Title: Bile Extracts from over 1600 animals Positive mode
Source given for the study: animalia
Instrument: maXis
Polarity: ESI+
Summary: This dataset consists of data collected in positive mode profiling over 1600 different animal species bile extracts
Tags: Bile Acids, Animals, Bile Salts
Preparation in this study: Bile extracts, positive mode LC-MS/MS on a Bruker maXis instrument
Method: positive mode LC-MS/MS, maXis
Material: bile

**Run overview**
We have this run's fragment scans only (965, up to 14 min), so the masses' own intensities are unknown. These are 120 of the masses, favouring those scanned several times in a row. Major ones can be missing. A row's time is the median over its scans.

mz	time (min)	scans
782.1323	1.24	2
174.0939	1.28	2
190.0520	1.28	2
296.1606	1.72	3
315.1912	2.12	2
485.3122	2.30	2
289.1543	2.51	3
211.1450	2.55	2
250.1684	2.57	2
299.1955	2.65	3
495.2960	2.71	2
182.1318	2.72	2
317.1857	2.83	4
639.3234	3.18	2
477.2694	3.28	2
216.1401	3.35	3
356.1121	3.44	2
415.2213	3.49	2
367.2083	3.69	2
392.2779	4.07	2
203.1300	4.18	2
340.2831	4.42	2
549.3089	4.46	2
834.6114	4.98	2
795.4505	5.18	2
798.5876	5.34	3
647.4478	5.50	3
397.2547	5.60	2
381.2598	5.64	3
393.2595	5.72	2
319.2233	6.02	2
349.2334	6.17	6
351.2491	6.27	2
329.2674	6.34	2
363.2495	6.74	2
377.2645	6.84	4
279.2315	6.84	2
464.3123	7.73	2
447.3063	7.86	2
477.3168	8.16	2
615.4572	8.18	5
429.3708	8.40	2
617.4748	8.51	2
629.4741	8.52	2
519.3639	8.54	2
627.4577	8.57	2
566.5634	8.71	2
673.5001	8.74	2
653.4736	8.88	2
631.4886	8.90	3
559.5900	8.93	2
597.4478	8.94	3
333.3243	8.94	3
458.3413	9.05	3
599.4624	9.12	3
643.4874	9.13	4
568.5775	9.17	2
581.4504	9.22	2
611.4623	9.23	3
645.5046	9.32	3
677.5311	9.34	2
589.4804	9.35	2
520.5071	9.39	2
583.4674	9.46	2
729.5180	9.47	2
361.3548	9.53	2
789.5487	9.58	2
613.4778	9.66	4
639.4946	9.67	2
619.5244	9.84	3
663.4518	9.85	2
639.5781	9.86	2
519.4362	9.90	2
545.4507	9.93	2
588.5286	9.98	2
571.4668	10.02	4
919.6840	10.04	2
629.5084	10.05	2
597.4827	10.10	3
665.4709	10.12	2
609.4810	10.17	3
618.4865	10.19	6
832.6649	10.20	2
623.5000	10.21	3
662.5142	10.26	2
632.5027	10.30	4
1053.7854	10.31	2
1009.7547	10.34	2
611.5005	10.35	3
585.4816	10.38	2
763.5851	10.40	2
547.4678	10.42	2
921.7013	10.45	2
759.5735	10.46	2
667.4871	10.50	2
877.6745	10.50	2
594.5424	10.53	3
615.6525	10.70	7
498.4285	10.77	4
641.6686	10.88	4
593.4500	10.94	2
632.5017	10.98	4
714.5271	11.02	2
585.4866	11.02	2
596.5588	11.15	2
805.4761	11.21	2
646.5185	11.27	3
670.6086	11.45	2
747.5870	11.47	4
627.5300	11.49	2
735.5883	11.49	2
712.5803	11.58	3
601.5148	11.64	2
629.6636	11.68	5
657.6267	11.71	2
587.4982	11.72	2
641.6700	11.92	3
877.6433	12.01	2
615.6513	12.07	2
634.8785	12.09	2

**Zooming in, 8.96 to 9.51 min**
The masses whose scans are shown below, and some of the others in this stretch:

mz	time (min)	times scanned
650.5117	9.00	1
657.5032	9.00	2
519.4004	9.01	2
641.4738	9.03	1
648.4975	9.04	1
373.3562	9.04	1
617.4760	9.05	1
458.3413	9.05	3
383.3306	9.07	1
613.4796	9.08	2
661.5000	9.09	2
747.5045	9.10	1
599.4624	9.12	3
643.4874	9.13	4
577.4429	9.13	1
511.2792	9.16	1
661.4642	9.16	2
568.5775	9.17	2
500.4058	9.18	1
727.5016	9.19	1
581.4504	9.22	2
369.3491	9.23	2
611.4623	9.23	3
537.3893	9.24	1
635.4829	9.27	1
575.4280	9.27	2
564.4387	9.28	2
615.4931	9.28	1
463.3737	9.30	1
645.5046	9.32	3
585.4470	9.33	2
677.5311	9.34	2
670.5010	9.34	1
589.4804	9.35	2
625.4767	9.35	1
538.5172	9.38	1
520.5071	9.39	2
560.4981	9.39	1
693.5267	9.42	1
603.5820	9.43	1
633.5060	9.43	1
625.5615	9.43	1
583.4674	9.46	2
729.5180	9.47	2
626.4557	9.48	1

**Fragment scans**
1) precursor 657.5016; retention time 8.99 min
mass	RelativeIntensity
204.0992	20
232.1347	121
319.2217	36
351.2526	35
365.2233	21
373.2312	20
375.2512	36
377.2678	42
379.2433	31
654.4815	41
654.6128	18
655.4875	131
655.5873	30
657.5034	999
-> Best ion formula, uncertain: C39H70NaO6+. This scan alone may not settle the call.

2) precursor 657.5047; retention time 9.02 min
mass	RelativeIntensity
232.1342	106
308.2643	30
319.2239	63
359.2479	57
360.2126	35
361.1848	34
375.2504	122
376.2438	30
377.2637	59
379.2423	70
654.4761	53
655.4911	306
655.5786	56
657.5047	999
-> Best ion formula, uncertain: C39H70NaO6+. This scan alone may not settle the call.

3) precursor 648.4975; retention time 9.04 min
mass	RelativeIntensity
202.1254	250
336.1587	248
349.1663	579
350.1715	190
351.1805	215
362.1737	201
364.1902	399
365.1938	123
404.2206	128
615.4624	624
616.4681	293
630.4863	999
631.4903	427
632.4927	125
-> Best ion formula, uncertain: C42H66NO4+.
Fragment ions: m/z 630.4863 C42H64NO3+ loss of H2O; m/z 364.1902 C23H26NO3+; m/z 336.1587 C21H22NO3+

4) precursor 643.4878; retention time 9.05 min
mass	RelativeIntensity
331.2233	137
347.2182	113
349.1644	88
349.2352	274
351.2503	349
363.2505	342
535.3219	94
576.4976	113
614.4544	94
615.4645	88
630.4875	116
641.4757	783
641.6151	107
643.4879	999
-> Candidate ion formulas, none certain: C35H67N2O8+, score 0.13. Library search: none.

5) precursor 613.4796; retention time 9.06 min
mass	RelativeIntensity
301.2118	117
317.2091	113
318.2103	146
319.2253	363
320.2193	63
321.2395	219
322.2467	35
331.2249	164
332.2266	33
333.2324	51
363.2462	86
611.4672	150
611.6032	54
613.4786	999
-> Best ion formula, uncertain: C37H66NaO5+. Another ion of the same compound would help confirm this.
Fragment ions: m/z 613.4786 precursor; m/z 301.2118 C18H30NaO2+

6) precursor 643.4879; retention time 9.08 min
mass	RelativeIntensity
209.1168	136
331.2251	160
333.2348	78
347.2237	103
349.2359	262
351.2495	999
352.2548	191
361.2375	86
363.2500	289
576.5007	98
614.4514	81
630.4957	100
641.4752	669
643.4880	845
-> Candidate ion formulas, none certain: C35H67N2O8+, score 0.14. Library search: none.

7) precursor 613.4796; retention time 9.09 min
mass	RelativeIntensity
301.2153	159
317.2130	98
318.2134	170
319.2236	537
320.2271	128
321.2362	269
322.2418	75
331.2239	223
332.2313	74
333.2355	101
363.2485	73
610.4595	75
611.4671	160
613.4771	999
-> Best ion formula, uncertain: C37H66NaO5+.
Fragment ions: m/z 613.4771 precursor; m/z 363.2485 C20H36NaO4+; m/z 317.2130 C20H29O3+

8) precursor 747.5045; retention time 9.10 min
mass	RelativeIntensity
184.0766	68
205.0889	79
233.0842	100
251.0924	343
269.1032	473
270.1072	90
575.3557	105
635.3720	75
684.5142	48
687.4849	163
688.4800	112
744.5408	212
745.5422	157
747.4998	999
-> Best ion formula, uncertain: C43H71O10+. This scan alone may not settle the call.
Fragment ions: m/z 747.4998 precursor; m/z 687.4849 C41H67O8+ loss of C2H4O2; m/z 635.3720 C35H55O10+; m/z 575.3557 C33H51O8+; m/z 269.1032 C13H17O6+; m/z 251.0924 C13H15O5+

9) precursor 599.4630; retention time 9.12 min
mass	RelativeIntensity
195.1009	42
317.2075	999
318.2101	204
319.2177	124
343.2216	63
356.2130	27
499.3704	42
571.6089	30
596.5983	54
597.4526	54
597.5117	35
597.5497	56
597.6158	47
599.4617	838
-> Best ion formula, uncertain: C36H64NaO5+.
Fragment ions: m/z 599.4617 precursor; m/z 499.3704 C30H52NaO4+; m/z 343.2216 C20H32NaO3+; m/z 195.1009 C11H15O3+

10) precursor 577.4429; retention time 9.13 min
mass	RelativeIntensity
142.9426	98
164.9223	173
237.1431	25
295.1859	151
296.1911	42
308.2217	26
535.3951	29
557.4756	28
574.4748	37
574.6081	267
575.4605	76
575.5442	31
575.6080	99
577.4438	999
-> Best ion formula, uncertain: C35H61O6+. This scan alone may not settle the call.

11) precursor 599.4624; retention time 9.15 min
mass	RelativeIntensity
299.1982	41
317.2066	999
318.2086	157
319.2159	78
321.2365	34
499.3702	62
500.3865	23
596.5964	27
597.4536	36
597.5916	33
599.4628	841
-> Ion C36H64NaO5+, likely [M+Na]+ of C36H64O5; structure open. Likely class: Fatty Acyls.
Fragment ions: m/z 599.4628 precursor; m/z 499.3702 C30H52NaO4+; m/z 317.2066 C18H30NaO3+

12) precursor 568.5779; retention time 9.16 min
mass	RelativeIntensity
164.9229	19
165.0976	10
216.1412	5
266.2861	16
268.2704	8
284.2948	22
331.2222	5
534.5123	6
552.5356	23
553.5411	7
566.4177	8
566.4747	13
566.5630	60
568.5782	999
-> Reads as inorganic or metal-containing ion. This scan alone may not settle the call.

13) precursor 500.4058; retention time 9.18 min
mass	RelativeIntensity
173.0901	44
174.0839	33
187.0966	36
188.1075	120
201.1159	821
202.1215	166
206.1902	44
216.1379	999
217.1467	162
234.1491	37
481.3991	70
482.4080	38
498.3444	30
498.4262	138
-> Candidate ion formulas, none certain: C27H54N3O5+, score 0.11. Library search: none.

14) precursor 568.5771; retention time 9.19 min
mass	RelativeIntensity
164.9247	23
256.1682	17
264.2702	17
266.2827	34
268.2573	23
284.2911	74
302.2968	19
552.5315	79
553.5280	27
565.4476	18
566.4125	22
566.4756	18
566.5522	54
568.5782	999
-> Reads as inorganic or metal-containing ion. This scan alone may not settle the call.

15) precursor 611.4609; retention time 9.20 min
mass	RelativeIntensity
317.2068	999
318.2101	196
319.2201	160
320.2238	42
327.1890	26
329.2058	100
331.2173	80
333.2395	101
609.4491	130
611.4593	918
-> Best ion formula, uncertain: C37H64NaO5+.
Fragment ions: m/z 611.4593 precursor; m/z 329.2058 C19H30NaO3+; m/z 317.2068 C18H30NaO3+

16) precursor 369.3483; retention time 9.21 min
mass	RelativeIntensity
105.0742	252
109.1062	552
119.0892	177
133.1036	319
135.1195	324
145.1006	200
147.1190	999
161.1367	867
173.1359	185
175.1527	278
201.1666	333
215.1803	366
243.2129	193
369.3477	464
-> Best ion formula, uncertain: C27H45+. Some main peaks are unassigned, so the spectrum may be mixed.

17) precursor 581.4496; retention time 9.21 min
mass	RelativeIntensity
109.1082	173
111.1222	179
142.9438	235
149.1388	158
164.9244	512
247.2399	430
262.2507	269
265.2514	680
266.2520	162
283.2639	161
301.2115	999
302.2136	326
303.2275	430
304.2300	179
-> Composition C36H62NaO4+; not identified further. This scan alone may not settle the call.

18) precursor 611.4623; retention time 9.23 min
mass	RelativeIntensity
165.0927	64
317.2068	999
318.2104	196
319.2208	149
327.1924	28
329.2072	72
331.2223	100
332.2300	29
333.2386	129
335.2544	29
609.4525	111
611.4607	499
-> Best ion formula, uncertain: C37H64NaO5+.
Fragment ions: m/z 611.4607 precursor; m/z 331.2223 C19H32NaO3+; m/z 319.2208 C18H32NaO3+; m/z 317.2068 C18H30NaO3+

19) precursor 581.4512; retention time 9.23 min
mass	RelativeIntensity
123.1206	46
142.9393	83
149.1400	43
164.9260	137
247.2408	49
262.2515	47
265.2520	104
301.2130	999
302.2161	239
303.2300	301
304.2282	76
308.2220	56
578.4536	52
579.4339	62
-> Ion C36H62NaO4+, likely [M+Na]+ of C36H62O4; structure open. Likely class: Fatty Acyls. This scan alone may not settle the call.
Candidates for C36H62O4 [M+Na]+, with the chance of each: FAHFA 18:2/18:2, CCCCCC=CCC=CCCCCCCCC(=O)OC(C=CCC=CCCCCC)CCCCCCC(=O)O (18%); CCCCCC=CCC=CCCCCCCCC(=O)OC(C=CC=CCCCCCCCC(=O)O)CCCCC (9%); none of these (73%)

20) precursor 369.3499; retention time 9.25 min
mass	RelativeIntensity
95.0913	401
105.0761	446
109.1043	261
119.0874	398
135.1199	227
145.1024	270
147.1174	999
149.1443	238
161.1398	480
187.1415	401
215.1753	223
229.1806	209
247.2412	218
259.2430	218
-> Composition C27H45+; not identified further. This scan alone may not settle the call.

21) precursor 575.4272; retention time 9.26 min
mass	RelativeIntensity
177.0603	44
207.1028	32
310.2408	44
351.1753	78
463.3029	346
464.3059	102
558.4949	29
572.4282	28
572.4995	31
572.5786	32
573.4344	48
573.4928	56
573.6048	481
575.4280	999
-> Best ion formula, uncertain: C33H60NaO6+. This scan alone may not settle the call.

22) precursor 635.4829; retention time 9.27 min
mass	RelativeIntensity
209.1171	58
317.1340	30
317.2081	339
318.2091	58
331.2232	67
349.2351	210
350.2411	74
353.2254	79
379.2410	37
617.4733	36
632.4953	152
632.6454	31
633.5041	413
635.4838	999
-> Ion C36H68NaO7+, likely [M+Na]+ of C36H68O7; structure open. This scan alone may not settle the call.
Fragment ions: m/z 635.4838 precursor; m/z 617.4733 C36H66NaO6+ loss of H2O; m/z 379.2410 C20H36NaO5+; m/z 209.1171 C12H17O3+

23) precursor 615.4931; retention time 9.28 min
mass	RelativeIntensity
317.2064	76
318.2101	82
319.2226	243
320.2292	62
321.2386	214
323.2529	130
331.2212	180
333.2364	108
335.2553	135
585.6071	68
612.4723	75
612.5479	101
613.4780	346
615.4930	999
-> Best ion formula, uncertain: C37H68NaO5+.
Fragment ions: m/z 615.4930 precursor; m/z 333.2364 C19H34NaO3+; m/z 331.2212 C19H32NaO3+; m/z 323.2529 C18H36NaO3+; m/z 319.2226 C18H32NaO3+; m/z 317.2064 C18H30NaO3+
Candidates for C37H68O5 [M+Na]+, with the chance of each: CCCCCCC(O)CC=CCCCCCCCC(=O)OC(CC=CCCCCCCCC(=O)OC)CCCCCC (7%); 12-[(Z)-12-methoxyoctadec-9-enoyl]oxyoctadec-9-enoic acid, CCCCCCC(CC=CCCCCCCCC(=O)OC(CC=CCCCCCCCC(=O)O)CCCCCC)OC (3%); none of these (90%)

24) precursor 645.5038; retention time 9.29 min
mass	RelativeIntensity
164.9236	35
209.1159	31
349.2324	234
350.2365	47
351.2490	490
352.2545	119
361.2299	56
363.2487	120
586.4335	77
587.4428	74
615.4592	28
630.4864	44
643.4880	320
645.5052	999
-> Best ion formula, uncertain: C38H70NaO6+. This scan alone may not settle the call.
Fragment ions: m/z 645.5052 precursor; m/z 615.4592 C36H64NaO6+ loss of C2H6; m/z 349.2324 C19H34NaO4+

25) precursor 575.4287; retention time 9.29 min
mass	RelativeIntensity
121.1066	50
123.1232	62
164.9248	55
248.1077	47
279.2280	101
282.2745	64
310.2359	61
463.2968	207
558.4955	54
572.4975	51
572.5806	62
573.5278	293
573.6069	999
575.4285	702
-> Best ion formula, uncertain: C33H60NaO6+. This scan alone may not settle the call.

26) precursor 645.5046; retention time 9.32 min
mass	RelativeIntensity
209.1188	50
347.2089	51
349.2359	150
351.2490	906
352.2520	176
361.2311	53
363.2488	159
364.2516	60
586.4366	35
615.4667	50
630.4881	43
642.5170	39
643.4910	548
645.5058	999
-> Best ion formula, uncertain: C38H70NaO6+. This scan alone may not settle the call.
Fragment ions: m/z 645.5058 precursor; m/z 361.2311 C20H34NaO4+; m/z 209.1188 C12H17O3+

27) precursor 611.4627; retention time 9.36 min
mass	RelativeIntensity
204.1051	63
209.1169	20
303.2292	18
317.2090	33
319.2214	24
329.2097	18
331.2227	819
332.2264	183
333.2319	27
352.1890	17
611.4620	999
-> Best ion formula, uncertain: C37H64NaO5+.
Fragment ions: m/z 611.4620 precursor; m/z 331.2227 C19H32NaO3+

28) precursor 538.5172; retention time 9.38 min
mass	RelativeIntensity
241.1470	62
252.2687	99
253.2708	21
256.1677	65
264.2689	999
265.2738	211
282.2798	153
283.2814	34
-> Level 3: Cer 18:1;O2/16:0 | C34H67NO3 | [M+H]+.
Fragment ions: m/z 282.2798 C18H36NO+; m/z 264.2689 C18H34N+; m/z 252.2687 C17H34N+

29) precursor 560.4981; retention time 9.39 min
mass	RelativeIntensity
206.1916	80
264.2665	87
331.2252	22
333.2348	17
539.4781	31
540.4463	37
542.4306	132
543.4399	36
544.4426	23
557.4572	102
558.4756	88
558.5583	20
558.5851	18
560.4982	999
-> Comes out with scan 28, and together they fit one molecule, C34H67NO3, as [M+H]+ there and [M+Na]+ here. From this scan alone: Best ion formula, uncertain: C36H66NO3+. This scan alone may not settle the call.

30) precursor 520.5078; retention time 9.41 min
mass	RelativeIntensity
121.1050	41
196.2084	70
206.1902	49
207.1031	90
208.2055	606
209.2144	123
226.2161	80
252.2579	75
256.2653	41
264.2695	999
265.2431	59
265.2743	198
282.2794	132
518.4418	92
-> Elutes with scan 28, and the two masses fit one molecule, C34H67NO3, as [M+H]+ there and [M+H-H2O]+ here. ceramide; Cer 34:1;O2; C34H67NO3; [M+H-H2O]+.
Fragment ions: m/z 282.2794 C18H36NO+; m/z 264.2695 C18H34N+; m/z 256.2653 C16H34NO+; m/z 226.2161 C14H28NO+; m/z 208.2055 C14H26N+; m/z 206.1902 C14H24N+

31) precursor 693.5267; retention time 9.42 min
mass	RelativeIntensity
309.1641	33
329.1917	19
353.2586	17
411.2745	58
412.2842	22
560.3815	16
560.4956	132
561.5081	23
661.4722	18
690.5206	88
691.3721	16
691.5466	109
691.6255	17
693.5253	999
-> Reads as inorganic or metal-containing ion. This scan alone may not settle the call.

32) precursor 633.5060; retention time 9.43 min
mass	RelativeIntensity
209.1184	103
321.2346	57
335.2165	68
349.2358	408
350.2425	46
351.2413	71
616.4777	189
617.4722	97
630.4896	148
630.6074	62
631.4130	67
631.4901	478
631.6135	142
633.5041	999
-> Best ion formula, uncertain: C39H69O6+. This scan alone may not settle the call.

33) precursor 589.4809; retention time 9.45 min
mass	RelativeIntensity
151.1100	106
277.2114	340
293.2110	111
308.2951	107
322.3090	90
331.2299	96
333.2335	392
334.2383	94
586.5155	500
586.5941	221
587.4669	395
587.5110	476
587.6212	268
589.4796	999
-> Composition C35H66NaO5+; not identified further. This scan alone may not settle the call.

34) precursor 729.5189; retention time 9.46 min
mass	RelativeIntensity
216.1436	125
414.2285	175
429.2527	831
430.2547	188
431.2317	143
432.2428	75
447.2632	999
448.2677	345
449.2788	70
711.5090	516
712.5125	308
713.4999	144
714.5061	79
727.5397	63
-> Losses from the precursor: H2O to 711.5090. Candidate ion formulas, none certain: C46H69N2O5+, score 0.46. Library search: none.

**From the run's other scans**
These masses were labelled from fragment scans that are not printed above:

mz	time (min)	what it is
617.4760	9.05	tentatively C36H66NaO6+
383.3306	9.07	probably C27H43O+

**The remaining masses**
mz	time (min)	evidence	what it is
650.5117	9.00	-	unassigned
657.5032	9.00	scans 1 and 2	tentatively C39H70NaO6+
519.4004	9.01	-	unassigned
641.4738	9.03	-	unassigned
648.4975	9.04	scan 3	tentatively C42H66NO4+
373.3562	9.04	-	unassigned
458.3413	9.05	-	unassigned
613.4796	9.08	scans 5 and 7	tentatively C37H66NaO5+
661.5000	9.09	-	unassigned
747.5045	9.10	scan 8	tentatively C43H71O10+
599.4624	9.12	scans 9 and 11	probably C36H64O5 [M+Na]+
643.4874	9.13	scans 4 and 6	unassigned
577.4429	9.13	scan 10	tentatively C35H61O6+
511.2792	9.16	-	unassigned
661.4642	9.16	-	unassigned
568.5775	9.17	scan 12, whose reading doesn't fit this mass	unassigned
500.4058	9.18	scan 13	unassigned
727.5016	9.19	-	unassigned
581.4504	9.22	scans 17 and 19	probably C36H62O4 [M+Na]+
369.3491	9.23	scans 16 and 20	tentatively C27H45+ (the spectrum may be mixed)
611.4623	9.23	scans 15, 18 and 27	tentatively C37H64NaO5+
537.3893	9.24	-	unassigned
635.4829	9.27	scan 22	probably C36H68O7 [M+Na]+
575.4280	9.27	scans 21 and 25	tentatively C33H60NaO6+
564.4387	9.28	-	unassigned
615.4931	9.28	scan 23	tentatively C37H68NaO5+
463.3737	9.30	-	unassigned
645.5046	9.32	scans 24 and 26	tentatively C38H70NaO6+
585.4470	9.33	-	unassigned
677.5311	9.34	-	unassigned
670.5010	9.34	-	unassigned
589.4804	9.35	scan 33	probably C35H66NaO5+
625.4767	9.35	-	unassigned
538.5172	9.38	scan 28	Cer 18:1;O2/16:0, C34H67NO3 [M+H]+
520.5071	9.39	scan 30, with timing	probably [M+H-H2O]+ of the molecule that gives 538.5172 (Cer 18:1;O2/16:0)
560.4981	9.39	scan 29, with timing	tentatively C36H66NO3+, though it may just be [M+Na]+ of the molecule that gives 538.5172 (Cer 18:1;O2/16:0)
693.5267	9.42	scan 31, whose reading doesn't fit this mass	unassigned
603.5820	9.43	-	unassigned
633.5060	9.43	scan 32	tentatively C39H69O6+
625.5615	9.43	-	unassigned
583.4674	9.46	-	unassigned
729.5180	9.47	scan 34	unassigned
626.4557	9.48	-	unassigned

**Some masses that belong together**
- At 9.38 min, 2 masses probably come from one molecule, Cer 18:1;O2/16:0 (C34H67NO3): 538.5172 [M+H]+ and 520.5071 [M+H-H2O]+.